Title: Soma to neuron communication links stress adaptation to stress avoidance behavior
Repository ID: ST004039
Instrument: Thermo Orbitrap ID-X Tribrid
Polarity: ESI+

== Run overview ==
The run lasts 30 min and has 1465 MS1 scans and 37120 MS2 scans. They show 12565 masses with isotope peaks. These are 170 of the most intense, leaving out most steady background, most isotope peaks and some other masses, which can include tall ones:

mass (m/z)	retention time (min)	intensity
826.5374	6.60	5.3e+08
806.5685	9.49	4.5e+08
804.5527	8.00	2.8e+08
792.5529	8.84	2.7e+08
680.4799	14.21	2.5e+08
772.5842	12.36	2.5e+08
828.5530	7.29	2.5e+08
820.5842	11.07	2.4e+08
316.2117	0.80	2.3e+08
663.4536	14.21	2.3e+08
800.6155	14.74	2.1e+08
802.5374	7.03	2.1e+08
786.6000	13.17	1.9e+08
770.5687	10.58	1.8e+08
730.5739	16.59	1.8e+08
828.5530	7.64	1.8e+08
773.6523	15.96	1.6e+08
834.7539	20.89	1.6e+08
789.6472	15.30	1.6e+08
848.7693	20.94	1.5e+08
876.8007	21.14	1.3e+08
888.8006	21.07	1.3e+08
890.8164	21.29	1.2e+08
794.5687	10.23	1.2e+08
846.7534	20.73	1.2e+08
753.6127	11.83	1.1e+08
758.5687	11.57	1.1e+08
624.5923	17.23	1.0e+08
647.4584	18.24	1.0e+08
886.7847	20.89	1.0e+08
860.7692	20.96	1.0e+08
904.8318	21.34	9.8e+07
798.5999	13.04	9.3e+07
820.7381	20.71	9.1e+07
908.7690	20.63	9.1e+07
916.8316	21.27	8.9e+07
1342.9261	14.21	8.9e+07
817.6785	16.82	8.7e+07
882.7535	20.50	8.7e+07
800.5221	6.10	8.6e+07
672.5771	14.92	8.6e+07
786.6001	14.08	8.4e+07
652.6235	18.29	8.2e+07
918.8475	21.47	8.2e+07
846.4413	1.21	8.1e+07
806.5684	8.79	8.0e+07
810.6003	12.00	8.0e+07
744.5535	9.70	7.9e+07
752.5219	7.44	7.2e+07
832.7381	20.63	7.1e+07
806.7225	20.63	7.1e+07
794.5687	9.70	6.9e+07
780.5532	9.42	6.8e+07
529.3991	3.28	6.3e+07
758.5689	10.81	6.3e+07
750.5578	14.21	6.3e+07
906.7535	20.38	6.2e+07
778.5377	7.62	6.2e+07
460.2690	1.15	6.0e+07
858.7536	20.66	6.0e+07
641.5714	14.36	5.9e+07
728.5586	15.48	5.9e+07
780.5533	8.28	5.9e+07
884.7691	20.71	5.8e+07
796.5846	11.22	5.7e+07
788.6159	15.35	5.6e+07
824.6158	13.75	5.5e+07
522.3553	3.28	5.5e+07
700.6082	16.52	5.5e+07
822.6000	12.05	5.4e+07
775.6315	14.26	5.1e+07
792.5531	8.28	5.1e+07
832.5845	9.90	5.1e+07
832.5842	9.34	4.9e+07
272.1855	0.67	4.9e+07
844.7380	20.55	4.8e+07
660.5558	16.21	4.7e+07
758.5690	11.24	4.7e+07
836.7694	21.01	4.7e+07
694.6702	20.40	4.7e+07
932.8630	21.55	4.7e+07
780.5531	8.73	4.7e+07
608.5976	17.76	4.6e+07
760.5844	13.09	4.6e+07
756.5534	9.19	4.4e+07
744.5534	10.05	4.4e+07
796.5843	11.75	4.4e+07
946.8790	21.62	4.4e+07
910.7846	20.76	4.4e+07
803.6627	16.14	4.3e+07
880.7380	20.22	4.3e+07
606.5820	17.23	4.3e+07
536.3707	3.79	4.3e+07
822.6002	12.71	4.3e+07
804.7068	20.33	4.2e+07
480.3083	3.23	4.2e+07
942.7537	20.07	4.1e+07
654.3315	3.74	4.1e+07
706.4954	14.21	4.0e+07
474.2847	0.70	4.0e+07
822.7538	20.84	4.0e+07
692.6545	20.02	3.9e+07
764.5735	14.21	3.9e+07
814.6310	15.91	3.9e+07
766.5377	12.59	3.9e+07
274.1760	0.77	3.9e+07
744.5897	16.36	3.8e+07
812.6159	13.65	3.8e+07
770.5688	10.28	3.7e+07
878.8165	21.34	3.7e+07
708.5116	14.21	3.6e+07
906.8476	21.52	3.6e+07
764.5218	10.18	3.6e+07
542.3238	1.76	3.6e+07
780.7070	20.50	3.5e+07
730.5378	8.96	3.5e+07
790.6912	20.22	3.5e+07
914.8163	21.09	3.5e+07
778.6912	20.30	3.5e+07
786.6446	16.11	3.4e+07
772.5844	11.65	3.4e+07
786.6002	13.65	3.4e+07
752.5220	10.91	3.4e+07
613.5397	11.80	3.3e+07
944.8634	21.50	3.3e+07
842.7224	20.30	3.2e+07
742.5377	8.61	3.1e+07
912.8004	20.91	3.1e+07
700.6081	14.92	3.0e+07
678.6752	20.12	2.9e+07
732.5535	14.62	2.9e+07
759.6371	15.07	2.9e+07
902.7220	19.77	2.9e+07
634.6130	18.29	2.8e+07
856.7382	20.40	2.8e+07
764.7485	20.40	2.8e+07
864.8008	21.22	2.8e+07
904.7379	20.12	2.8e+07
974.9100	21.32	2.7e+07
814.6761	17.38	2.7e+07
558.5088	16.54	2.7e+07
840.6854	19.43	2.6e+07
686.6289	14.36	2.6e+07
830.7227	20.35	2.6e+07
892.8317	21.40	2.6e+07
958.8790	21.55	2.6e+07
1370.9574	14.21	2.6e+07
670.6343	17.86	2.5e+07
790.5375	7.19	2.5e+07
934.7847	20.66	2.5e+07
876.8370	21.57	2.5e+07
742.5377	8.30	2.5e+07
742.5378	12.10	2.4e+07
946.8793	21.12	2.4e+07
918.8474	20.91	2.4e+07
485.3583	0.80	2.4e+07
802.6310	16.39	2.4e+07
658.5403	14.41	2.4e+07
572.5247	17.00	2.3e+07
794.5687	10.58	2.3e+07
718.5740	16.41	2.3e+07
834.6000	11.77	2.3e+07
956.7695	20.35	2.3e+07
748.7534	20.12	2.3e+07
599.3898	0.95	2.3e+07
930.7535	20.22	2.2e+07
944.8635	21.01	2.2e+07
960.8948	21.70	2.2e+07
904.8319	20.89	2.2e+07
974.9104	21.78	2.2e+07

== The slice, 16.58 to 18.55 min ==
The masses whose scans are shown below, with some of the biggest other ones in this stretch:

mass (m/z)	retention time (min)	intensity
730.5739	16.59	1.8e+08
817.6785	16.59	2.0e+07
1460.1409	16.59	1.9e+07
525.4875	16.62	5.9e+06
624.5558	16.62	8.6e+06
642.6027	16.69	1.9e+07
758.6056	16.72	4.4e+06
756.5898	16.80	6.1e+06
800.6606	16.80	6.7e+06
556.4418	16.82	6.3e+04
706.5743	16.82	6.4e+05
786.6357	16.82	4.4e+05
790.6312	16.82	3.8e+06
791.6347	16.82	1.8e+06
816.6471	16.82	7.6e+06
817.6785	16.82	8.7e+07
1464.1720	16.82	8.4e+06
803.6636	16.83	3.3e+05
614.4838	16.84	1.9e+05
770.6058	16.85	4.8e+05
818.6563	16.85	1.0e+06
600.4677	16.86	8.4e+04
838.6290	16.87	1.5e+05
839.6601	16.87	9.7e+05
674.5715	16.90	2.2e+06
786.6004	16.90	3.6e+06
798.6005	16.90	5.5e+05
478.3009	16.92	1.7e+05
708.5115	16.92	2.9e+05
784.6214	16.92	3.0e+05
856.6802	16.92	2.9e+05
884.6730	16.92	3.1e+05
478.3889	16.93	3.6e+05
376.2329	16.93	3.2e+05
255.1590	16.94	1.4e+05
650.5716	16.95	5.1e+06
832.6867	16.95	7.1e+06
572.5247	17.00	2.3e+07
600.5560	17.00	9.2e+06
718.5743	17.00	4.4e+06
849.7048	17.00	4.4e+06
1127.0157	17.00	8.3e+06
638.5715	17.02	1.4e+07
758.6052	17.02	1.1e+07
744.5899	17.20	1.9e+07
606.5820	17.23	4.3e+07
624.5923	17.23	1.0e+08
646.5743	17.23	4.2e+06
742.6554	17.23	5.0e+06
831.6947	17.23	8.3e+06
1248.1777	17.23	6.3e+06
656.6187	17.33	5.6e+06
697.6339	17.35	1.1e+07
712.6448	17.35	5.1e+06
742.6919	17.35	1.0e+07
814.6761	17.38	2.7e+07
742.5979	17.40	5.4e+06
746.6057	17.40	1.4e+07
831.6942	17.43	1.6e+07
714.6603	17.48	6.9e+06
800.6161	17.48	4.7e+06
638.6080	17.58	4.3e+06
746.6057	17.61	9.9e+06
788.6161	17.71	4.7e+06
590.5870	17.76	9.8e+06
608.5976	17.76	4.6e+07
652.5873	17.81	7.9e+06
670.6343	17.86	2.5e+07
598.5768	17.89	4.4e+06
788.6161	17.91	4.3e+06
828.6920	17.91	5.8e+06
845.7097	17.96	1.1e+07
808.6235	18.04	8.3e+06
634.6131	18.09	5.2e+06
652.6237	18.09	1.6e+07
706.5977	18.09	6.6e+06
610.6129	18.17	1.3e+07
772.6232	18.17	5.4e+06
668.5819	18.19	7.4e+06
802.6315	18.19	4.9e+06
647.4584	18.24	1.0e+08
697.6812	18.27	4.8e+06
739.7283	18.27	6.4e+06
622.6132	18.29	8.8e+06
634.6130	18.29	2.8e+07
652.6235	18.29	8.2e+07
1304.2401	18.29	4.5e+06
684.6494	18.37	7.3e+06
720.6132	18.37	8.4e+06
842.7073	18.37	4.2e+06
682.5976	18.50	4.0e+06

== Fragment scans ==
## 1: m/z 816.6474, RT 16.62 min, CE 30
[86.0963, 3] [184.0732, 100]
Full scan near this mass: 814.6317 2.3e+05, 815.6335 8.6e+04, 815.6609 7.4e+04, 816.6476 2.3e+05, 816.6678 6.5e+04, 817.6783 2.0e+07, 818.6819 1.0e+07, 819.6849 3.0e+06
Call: Ion C46H91NO8P+, likely [M+H]+ of C46H90NO8P; structure open. (p = 0.99). Likely class: Glycerophospholipids.
Peak assignments:
  184.0732: C5H15NO4P+

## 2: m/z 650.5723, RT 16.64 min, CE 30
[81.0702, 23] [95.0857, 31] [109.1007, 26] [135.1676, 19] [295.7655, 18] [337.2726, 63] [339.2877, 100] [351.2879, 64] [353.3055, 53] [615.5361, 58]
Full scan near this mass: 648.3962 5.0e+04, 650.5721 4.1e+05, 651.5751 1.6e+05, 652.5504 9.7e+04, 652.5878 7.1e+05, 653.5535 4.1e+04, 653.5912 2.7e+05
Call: DG 37:3, C40H72O5, [M+NH4]+; diacylglycerol by its class-specific fragments.
Peak assignments:
  351.2879: C22H39O3+
  339.2877: C21H39O3+
  337.2726: C21H37O3+
  109.1007: C8H13+
  95.0857: C7H11+
  81.0702: C6H9+

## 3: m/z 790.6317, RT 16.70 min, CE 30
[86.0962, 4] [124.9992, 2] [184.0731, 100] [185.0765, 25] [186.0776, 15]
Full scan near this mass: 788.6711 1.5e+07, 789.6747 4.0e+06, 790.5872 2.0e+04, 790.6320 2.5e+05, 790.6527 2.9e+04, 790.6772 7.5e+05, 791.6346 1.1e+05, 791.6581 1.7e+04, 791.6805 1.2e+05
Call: Ion formula C44H89NO8P+; adduct and structure open. (p = 1.00). Likely class: Glycerophospholipids.
Peak assignments:
  184.0731: C5H15NO4P+

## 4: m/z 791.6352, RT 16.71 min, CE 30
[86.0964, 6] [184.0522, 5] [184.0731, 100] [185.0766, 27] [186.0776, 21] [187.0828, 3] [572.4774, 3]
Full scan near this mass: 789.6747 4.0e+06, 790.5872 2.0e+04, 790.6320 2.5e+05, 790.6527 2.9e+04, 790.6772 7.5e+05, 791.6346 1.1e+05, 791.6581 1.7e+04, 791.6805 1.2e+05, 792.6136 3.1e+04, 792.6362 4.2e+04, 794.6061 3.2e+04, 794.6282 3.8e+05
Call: Ion formula C44H89NO8P+; adduct and structure open. (p = 0.97) Likely class: Glycerophospholipids. What was isolated is the M+1 isotope of that ion. The spectrum may be mixed.

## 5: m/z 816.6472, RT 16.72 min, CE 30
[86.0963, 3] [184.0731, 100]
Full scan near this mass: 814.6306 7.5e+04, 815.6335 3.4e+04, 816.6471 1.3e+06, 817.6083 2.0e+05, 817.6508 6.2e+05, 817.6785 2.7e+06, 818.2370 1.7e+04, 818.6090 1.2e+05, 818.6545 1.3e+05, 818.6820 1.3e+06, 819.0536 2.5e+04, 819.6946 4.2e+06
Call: Ion C46H91NO8P+, likely [M+H]+ of C46H90NO8P; structure open. (p = 0.99). Likely class: Glycerophospholipids.
Peak assignments:
  184.0731: C5H15NO4P+

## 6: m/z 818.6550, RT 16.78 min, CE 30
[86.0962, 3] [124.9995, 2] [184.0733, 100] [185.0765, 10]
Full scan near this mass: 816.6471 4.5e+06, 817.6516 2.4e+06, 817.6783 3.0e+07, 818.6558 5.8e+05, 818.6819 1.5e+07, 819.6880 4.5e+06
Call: Likely the lipid PC 38:1 (C46H90NO8P, [M+H]+). What was isolated is the M+2 isotope of that ion. (p = 0.78) The spectrum may be mixed.

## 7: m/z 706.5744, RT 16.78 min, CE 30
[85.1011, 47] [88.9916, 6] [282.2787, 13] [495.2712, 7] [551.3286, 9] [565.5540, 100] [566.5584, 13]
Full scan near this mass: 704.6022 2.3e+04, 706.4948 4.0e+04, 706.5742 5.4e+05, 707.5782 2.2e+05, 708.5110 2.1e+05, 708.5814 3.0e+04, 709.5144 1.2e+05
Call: A weak lead: LPE 34:0, C39H80NO7P, [M+H]+. (p = 0.57).
Peak assignments:
  565.5540: C37H73O3+ (C2H8NO4P lost)
  282.2787: C18H36NO+
  85.1011: C6H13+

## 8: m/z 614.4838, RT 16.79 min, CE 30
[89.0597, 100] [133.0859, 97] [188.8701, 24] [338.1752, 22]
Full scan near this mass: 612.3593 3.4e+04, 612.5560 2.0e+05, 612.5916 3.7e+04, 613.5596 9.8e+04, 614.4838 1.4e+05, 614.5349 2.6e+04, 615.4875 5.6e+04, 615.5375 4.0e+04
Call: Tentatively CCCCCCCCCCCCCOCCOCCOCCOCCOCCOCCOCCOCCOCCO or a related isomer (C31H64O10, [M+NH4]+). (p = 0.51).
Peak assignments:
  133.0859: C6H13O3+
  89.0597: C4H9O2+
Chance of each structure for C31H64O10 [M+NH4]+:
  CCCCCCCCCCCCCOCCOCCOCCOCCOCCOCCOCCOCCOCCO 0.37
  none of these 0.63

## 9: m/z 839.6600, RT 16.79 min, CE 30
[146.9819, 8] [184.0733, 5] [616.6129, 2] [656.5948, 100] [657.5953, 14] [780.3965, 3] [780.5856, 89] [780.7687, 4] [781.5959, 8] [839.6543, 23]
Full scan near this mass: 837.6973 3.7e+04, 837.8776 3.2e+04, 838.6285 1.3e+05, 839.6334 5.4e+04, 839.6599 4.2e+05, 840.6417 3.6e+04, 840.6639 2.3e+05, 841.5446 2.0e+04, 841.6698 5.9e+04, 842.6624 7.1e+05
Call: Likely the lipid SM 41:1;O3 (C46H93N2O7P, [M+Na]+). (p = 0.78).
Peak assignments:
  839.6543: C46H93N2NaO7P+ (precursor)
  780.5856: C43H84NNaO7P+ (C3H9N lost)
  146.9819: C2H5NaO4P+

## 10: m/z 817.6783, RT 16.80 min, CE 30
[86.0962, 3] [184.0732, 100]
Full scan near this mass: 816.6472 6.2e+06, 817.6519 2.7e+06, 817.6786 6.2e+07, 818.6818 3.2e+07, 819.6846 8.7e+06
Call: Appears at about the same time as scan 9, and together they fit one molecule, C46H93N2O7P, as [M+Na]+ there and [M+H]+ here. That would make the ion C46H94N2O7P+.
Peak assignments:
  184.0732: C5H15NO4P+

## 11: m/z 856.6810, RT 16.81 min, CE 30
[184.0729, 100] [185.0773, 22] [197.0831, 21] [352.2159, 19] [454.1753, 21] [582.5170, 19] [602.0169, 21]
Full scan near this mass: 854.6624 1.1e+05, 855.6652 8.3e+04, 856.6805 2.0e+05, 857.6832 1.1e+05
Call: Level 4: C49H95NO8P+.
Peak assignments:
  352.2159: C20H33O3P+•
  197.0831: C13H11NO+•
  184.0729: C5H15NO4P+

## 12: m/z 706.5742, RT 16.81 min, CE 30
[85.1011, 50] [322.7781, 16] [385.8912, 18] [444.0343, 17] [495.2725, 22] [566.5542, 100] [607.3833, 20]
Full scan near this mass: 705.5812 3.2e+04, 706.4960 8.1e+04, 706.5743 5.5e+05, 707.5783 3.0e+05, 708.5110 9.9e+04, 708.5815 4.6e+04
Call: Ion formula C39H81NO7P+; adduct and structure open. (p = 0.94). Likely class: Glycerophospholipids. A better scan would help confirm this.
Peak assignments:
  85.1011: C6H13+

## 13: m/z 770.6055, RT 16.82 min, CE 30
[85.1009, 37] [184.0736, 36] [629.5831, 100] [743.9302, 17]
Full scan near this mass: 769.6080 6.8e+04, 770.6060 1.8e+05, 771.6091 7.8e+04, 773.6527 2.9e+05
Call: Ion formula C44H85NO7P+; adduct and structure open.

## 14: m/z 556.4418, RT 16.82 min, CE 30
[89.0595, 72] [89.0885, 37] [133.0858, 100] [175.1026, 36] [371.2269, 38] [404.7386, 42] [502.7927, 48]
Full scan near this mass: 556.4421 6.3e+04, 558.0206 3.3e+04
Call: Tentatively Octaethylene glycol monododecyl ether, CCCCCCCCCCCCOCCOCCOCCOCCOCCOCCOCCOCCO or a related isomer (C28H58O9, [M+NH4]+). (p = 0.57). Likely class: Organooxygen compounds.
Peak assignments:
  371.2269: C16H35O9+ (C12H27N lost)
  133.0858: C6H13O3+
  89.0595: C4H9O2+

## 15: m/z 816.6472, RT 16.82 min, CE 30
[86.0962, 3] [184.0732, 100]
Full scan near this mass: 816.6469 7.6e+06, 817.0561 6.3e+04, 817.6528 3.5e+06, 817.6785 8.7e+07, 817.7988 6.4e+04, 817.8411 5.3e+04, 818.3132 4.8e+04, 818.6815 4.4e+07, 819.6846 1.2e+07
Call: Ion C46H91NO8P+, likely [M+H]+ of C46H90NO8P; structure open. (p = 0.99). Likely class: Glycerophospholipids.
Peak assignments:
  184.0732: C5H15NO4P+

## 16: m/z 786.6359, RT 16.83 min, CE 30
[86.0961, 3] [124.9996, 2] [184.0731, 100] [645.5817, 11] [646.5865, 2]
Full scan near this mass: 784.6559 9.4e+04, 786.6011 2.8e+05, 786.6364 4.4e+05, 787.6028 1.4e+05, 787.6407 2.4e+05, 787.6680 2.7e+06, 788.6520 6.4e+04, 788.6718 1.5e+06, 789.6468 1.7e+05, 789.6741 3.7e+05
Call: Ion formula C45H89NO7P+; adduct and structure open. (p = 0.91). Likely class: Glycerophospholipids.
Peak assignments:
  645.5817: C42H77O4+
  184.0731: C5H15NO4P+

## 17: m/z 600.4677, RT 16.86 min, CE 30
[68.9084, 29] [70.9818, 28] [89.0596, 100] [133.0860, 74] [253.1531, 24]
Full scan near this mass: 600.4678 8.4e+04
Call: [M+NH4]+ of C30H62O10: Polidocanol, CCCCCCCCCCCCOCCOCCOCCOCCOCCOCCOCCOCCOCCO, or an isomer much like it. (p = 0.96). Likely class: Organooxygen compounds.
Peak assignments:
  133.0860: C6H13O3+
  89.0596: C4H9O2+
Chance of each structure for C30H62O10 [M+NH4]+:
  Polidocanol, CCCCCCCCCCCCOCCOCCOCCOCCOCCOCCOCCOCCOCCO 0.43
  CCCCCCOCCOCCOCCOCCOCCOCCOCCOCCOCCOCCCCCC 0.17
  CCCCCCCOCCOCCOCCOCCOCCOCCOCCOCCOCCOCCCCC 0.12
  CCCCCCCCOCCOCCOCCOCCOCCOCCOCCOCCOCCOCCCC 0.03
  none of these 0.25

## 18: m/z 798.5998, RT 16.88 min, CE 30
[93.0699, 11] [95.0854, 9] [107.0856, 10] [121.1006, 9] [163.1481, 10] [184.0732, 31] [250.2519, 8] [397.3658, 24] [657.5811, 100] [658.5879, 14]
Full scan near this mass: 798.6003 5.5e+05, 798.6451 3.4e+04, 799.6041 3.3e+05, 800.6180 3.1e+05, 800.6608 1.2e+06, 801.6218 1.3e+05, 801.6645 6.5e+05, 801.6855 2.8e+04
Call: Ion formula C45H85NO8P+; adduct and structure open. (p = 1.00). Likely class: Glycerophospholipids.
Peak assignments:
  658.5879: C39H81NO4P+ (C6H4O4 lost)
  657.5811: C43H77O4+ (C2H8NO4P lost)
  397.3658: C25H49O3+
  250.2519: C17H32N+
  184.0732: C5H15NO4P+
  163.1481: C12H19+
  121.1006: C9H13+
  107.0856: C8H11+
  95.0854: C7H11+
  93.0699: C7H9+

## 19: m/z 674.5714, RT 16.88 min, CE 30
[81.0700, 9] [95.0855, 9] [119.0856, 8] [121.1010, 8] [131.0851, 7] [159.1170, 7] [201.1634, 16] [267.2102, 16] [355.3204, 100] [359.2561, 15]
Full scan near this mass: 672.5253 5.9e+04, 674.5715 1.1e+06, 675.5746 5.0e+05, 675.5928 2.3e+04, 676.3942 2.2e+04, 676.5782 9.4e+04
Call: diacylglycerol; DG 19:0_20:5; C42H72O5; [M+NH4]+.
Peak assignments:
  355.3204: C22H43O3+
  267.2102: C20H27+
  201.1634: C15H21+
  159.1170: C12H15+
  131.0851: C10H11+
  121.1010: C9H13+
  119.0856: C9H11+
  95.0855: C7H11+
  81.0700: C6H9+

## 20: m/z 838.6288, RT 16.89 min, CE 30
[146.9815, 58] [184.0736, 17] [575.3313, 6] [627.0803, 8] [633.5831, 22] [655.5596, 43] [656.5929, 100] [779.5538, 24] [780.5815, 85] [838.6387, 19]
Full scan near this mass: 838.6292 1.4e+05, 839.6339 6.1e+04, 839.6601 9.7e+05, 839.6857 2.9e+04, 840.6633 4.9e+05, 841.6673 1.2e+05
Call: This mass peaks at the same time as that of scan 1, and the two masses fit one molecule, C46H90NO8P, as [M+H]+ there and [M+Na]+ here. A weak lead: PC 38:1, C46H90NO8P, [M+Na]+. (p = 0.62).
Peak assignments:
  779.5538: C43H81NaO8P+ (C3H9N lost)
  656.5929: C41H79NNaO3+ (C5H11O5P lost)
  633.5831: C44H75NO+•
  146.9815: C2H5NaO4P+

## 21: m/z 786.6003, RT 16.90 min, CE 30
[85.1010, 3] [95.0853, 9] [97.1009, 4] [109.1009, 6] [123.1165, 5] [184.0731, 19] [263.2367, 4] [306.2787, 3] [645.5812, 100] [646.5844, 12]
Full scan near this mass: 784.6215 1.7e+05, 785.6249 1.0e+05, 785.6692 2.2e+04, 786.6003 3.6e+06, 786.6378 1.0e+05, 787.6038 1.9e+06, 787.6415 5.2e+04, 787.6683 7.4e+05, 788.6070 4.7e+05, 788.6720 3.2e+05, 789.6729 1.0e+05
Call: Ion formula C44H85NO8P+; adduct and structure open. (p = 1.00). Likely class: Glycerophospholipids.
Peak assignments:
  645.5812: C42H77O4+ (C2H8NO4P lost)
  263.2367: C18H31O+
  184.0731: C5H15NO4P+
  123.1165: C9H15+
  109.1009: C8H13+
  97.1009: C7H13+
  95.0853: C7H11+

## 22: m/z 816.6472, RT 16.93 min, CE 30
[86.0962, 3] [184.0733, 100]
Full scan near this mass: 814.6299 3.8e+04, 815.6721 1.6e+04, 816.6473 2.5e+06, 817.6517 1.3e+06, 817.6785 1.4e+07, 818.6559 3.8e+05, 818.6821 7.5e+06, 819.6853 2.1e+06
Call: Comes out with scan 20, and together they fit one molecule, C46H90NO8P, as [M+Na]+ there and [M+H]+ here. The ion is then C46H91NO8P+.
Peak assignments:
  184.0733: C5H15NO4P+

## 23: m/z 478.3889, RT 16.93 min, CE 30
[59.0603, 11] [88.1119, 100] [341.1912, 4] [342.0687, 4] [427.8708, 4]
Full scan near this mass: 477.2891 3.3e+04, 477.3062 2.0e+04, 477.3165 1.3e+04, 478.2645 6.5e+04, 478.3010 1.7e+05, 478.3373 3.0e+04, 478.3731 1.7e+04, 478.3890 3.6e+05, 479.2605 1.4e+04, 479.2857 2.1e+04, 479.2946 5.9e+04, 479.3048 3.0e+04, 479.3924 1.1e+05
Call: Ion formula C29H52NO4+; adduct and structure open. (p = 0.94). Likely class: Steroids and steroid derivatives.
Peak assignments:
  88.1119: C5H14N+

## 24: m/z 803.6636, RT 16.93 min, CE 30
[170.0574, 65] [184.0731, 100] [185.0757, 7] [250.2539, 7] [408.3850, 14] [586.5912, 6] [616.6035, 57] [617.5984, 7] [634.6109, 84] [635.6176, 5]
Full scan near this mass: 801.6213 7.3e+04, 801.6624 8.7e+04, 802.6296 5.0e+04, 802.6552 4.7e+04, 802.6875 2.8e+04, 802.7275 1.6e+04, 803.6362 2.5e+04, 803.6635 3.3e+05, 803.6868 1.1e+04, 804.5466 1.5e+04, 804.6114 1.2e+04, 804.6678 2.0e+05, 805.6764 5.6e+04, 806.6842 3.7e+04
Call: Tentative composition C45H92N2O7P+. (p = 0.62).
Peak assignments:
  634.6109: C41H80NO3+ (C4H12NO4P lost)
  586.5912: C40H76NO+
  184.0731: C5H15NO4P+
  170.0574: C4H13NO4P+

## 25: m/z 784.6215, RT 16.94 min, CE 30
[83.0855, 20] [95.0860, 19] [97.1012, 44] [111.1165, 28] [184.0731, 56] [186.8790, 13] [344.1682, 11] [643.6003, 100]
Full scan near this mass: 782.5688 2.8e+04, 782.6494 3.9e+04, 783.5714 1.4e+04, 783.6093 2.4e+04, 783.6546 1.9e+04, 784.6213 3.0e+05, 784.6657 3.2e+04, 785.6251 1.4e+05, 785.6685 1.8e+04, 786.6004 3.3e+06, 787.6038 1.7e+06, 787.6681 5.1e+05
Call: Ion formula C45H87NO7P+; adduct and structure open. (p = 0.98). Likely class: Glycerophospholipids.
Peak assignments:
  643.6003: C43H79O3+ (C2H8NO4P lost)
  184.0731: C5H15NO4P+
  111.1165: C8H15+
  97.1012: C7H13+
  95.0860: C7H11+
  83.0855: C6H11+

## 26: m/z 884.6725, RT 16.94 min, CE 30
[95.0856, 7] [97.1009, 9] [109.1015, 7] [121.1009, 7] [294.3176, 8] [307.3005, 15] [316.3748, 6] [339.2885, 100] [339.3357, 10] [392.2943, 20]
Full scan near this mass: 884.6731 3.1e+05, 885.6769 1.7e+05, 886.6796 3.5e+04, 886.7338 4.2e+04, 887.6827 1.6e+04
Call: Tentative composition C50H95NO9P+. (p = 0.71).
Peak assignments:
  392.2943: C27H38NO+
  339.2885: C21H39O3+
  121.1009: C9H13+
  109.1015: C8H13+
  97.1009: C7H13+
  95.0856: C7H11+

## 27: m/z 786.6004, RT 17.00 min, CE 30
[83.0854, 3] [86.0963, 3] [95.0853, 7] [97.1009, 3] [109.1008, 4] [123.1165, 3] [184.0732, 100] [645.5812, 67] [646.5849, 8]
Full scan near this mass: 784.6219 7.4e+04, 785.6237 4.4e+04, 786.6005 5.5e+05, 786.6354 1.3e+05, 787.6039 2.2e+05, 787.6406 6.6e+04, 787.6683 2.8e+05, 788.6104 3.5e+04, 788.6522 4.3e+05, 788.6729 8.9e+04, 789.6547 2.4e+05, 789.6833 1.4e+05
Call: Ion formula C44H85NO8P+; adduct and structure open. (p = 1.00). Likely class: Glycerophospholipids.
Peak assignments:
  645.5812: C42H77O4+ (C2H8NO4P lost)
  184.0732: C5H15NO4P+
  109.1008: C8H13+
  95.0853: C7H11+

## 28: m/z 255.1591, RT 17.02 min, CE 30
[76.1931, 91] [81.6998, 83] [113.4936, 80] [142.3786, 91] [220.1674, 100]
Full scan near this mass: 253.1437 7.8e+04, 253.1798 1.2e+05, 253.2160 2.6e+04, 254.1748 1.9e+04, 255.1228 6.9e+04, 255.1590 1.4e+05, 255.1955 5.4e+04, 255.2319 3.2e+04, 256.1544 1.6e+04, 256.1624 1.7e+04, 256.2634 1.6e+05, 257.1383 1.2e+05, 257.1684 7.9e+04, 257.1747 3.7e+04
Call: Tentative composition C14H23O4+. A better scan would help confirm this. Some main peaks are unassigned, so the spectrum may be mixed. The spectrum may be mixed.

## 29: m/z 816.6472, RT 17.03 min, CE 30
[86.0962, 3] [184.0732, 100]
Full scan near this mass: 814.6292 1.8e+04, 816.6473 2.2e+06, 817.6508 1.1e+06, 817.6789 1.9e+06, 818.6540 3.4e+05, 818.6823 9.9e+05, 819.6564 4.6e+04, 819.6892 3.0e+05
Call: Appears at about the same time as scan 20, and the two masses fit one molecule, C46H90NO8P, as [M+Na]+ there and [M+H]+ here. That would make the ion C46H91NO8P+.
Peak assignments:
  184.0732: C5H15NO4P+

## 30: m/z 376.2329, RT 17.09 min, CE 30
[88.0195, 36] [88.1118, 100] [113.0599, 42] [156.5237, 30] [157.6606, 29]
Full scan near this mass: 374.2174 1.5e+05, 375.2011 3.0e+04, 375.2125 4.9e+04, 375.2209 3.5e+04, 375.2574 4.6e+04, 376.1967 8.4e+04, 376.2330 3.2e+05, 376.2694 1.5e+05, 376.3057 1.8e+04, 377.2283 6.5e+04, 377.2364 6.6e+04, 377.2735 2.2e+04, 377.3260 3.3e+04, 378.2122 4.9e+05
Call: Tentative composition C18H34NO7+. A better scan would help confirm this. (p = 0.85).
Peak assignments:
  113.0599: C6H9O2+
  88.1118: C5H14N+

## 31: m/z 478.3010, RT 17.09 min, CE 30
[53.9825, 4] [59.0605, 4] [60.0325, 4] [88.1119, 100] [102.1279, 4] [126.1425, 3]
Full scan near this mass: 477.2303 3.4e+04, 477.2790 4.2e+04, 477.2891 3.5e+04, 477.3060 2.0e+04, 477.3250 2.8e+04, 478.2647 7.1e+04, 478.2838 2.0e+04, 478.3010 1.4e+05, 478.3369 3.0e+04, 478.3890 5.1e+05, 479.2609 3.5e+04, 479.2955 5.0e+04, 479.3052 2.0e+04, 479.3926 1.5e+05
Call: Small ions: 88.1119 C5H14N+. Formula candidates: C23H44NO9+ 0.54. The spectrum may be mixed.

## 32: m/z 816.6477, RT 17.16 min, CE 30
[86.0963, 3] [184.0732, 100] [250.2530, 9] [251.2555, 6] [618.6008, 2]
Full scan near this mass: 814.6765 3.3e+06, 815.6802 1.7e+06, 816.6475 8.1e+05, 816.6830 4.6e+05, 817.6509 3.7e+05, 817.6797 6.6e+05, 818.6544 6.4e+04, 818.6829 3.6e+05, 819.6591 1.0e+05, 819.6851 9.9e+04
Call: This mass peaks at the same time as that of scan 20, and together they fit one molecule, C46H90NO8P, as [M+Na]+ there and [M+H]+ here. Level 3: PC 38:1 | C46H90NO8P | [M+H]+.
Peak assignments:
  250.2530: C17H32N+
  184.0732: C5H15NO4P+

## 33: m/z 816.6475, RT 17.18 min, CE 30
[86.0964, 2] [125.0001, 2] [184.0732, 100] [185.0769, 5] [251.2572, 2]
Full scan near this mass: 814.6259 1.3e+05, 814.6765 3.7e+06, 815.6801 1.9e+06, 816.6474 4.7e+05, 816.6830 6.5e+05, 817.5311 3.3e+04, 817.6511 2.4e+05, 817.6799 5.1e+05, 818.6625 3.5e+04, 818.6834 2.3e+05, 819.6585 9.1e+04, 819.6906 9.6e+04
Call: This mass peaks at the same time as that of scan 20, and together they fit one molecule, C46H90NO8P, as [M+Na]+ there and [M+H]+ here. So this ion is probably C46H91NO8P+.
Peak assignments:
  184.0732: C5H15NO4P+

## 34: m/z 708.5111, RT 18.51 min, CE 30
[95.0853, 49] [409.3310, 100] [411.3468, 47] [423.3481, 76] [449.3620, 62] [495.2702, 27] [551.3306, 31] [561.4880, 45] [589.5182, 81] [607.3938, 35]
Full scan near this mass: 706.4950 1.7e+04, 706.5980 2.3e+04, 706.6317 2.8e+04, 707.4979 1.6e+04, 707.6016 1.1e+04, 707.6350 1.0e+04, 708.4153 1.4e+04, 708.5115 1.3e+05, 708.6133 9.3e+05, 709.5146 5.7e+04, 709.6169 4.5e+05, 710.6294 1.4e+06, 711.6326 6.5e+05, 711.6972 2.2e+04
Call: Small ions: 95.0853 C7H11+. Formula candidates: C44H71NO4P+ 0.26. The spectrum may be mixed.

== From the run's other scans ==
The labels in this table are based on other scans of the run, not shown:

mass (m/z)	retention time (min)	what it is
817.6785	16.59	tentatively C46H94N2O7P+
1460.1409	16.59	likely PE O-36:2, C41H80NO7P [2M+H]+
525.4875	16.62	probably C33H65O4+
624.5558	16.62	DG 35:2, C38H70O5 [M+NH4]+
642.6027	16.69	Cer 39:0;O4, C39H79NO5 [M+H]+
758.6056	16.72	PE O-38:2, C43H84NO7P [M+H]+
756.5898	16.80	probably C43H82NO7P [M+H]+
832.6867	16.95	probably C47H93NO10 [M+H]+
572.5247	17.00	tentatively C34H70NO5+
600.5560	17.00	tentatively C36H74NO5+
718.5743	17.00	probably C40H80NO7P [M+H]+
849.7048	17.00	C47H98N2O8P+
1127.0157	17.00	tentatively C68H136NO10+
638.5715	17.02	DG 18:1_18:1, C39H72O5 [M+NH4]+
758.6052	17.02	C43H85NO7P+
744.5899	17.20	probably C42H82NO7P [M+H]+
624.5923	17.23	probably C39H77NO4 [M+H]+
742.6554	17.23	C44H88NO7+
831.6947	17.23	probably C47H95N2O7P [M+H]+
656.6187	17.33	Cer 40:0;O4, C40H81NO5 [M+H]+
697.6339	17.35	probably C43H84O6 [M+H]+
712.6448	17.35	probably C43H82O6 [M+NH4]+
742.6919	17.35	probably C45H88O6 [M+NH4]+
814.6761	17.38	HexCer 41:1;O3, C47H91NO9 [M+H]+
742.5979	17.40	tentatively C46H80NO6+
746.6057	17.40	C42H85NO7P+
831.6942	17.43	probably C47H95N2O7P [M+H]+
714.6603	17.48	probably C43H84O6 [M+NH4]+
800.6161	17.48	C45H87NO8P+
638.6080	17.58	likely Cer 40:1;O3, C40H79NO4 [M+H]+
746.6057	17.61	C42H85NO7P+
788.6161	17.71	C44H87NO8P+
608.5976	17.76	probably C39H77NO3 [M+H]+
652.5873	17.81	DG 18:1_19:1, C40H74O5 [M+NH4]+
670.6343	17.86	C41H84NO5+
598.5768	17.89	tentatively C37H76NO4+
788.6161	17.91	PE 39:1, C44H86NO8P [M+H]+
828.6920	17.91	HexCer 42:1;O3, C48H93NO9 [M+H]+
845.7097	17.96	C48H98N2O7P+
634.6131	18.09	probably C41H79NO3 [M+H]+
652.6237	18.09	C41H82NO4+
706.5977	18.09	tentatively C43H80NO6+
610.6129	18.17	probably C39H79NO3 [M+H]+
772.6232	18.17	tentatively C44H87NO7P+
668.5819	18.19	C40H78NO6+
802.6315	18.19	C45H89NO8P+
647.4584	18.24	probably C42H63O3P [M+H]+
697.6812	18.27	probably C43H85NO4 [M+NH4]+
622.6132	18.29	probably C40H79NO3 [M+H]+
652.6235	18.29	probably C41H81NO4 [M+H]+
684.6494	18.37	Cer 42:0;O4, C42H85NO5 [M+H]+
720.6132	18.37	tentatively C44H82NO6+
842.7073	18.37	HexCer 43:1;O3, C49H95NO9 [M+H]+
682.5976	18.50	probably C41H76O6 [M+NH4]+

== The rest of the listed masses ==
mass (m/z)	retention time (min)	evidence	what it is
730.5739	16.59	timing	probably [M+H]+ of the molecule that gives 1460.1409 (likely PE O-36:2)
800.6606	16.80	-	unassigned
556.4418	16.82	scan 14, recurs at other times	tentatively Octaethylene glycol monododecyl ether or an isomer, C28H58O9 [M+NH4]+, usually a lab contaminant (perhaps background, or a peak's tail)
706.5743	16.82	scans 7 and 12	tentatively LPE 34:0, C39H80NO7P [M+H]+
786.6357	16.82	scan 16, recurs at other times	C45H89NO7P+ (perhaps background, or a peak's tail)
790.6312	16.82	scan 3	C44H89NO8P+
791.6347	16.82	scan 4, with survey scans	probably an isotope peak of 790.6312
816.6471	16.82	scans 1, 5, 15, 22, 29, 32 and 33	PC 38:1, C46H90NO8P [M+H]+
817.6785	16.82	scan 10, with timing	probably [M+H]+ of the molecule that gives 839.6601 (likely SM 41:1;O3)
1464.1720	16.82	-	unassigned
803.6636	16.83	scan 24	tentatively C45H92N2O7P+
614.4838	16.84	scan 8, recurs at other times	tentatively CCCCCCCCCCCCCOCCOCCOCCOCCOCCOCCOCCOCCOCCO or an isomer, C31H64O10 [M+NH4]+, usually a lab contaminant (perhaps background, or a peak's tail)
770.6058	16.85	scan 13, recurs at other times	probably C44H85NO7P+ (perhaps background, or a peak's tail)
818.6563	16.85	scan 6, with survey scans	probably an isotope peak of 816.6471
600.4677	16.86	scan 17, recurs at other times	Polidocanol or an isomer, C30H62O10 [M+NH4]+, usually a lab contaminant (perhaps background, or a peak's tail)
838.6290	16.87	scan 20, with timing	probably [M+Na]+ of the molecule that gives 816.6471 (PC 38:1)
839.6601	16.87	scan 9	likely SM 41:1;O3, C46H93N2O7P [M+Na]+
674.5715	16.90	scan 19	DG 19:0_20:5, C42H72O5 [M+NH4]+
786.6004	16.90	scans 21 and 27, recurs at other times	C44H85NO8P+ (perhaps background, or a peak's tail)
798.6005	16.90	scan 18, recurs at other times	C45H85NO8P+ (perhaps background, or a peak's tail)
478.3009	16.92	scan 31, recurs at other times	unassigned (perhaps background, or a peak's tail)
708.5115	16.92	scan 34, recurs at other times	unassigned (perhaps background, or a peak's tail)
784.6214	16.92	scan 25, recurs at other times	C45H87NO7P+ (perhaps background, or a peak's tail)
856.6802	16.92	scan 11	C49H95NO8P+
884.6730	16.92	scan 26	tentatively C50H95NO9P+
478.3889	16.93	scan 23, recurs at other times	C29H52NO4+ (perhaps background, or a peak's tail)
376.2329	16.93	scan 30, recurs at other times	tentatively C18H34NO7+ (perhaps background, or a peak's tail)
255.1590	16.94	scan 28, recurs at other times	tentatively C14H23O4+ (the spectrum may be mixed) (perhaps background, or a peak's tail)
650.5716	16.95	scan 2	DG 37:3, C40H72O5 [M+NH4]+
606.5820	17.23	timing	probably [M+H-H2O]+ of the molecule that gives 624.5923 (C39H77NO4)
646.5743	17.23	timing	probably [M+Na]+ of the molecule that gives 624.5923 (C39H77NO4)
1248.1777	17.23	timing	probably [2M+H]+ of the molecule that gives 624.5923 (C39H77NO4)
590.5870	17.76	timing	probably [M+H-H2O]+ of the molecule that gives 608.5976 (C39H77NO3)
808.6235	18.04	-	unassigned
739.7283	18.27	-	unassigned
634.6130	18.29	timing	probably [M+H-H2O]+ of the molecule that gives 652.6235 (C41H81NO4)
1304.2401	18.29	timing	probably [2M+H]+ of the molecule that gives 652.6235 (C41H81NO4)

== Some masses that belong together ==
- At 16.59 min, 2 masses probably come from one molecule, likely PE O-36:2 (C41H80NO7P): 1460.1409 [2M+H]+ and 730.5739 [M+H]+.
- At 16.82 min, 2 masses probably come from one molecule, PC 38:1 (C46H90NO8P): 816.6471 [M+H]+ and 838.6290 [M+Na]+.
- At 16.87 min, 2 masses probably come from one molecule, likely SM 41:1;O3 (C46H93N2O7P): 839.6601 [M+Na]+ and 817.6785 [M+H]+.
- At 17.23 min, 4 masses probably come from one molecule, C39H77NO4: 624.5923 [M+H]+, 646.5743 [M+Na]+, 606.5820 [M+H-H2O]+ and 1248.1777 [2M+H]+.
- At 17.76 min, 2 masses probably come from one molecule, C39H77NO3: 608.5976 [M+H]+ and 590.5870 [M+H-H2O]+.
- At 18.29 min, 3 masses probably come from one molecule, C41H81NO4: 652.6235 [M+H]+, 634.6130 [M+H-H2O]+ and 1304.2401 [2M+H]+.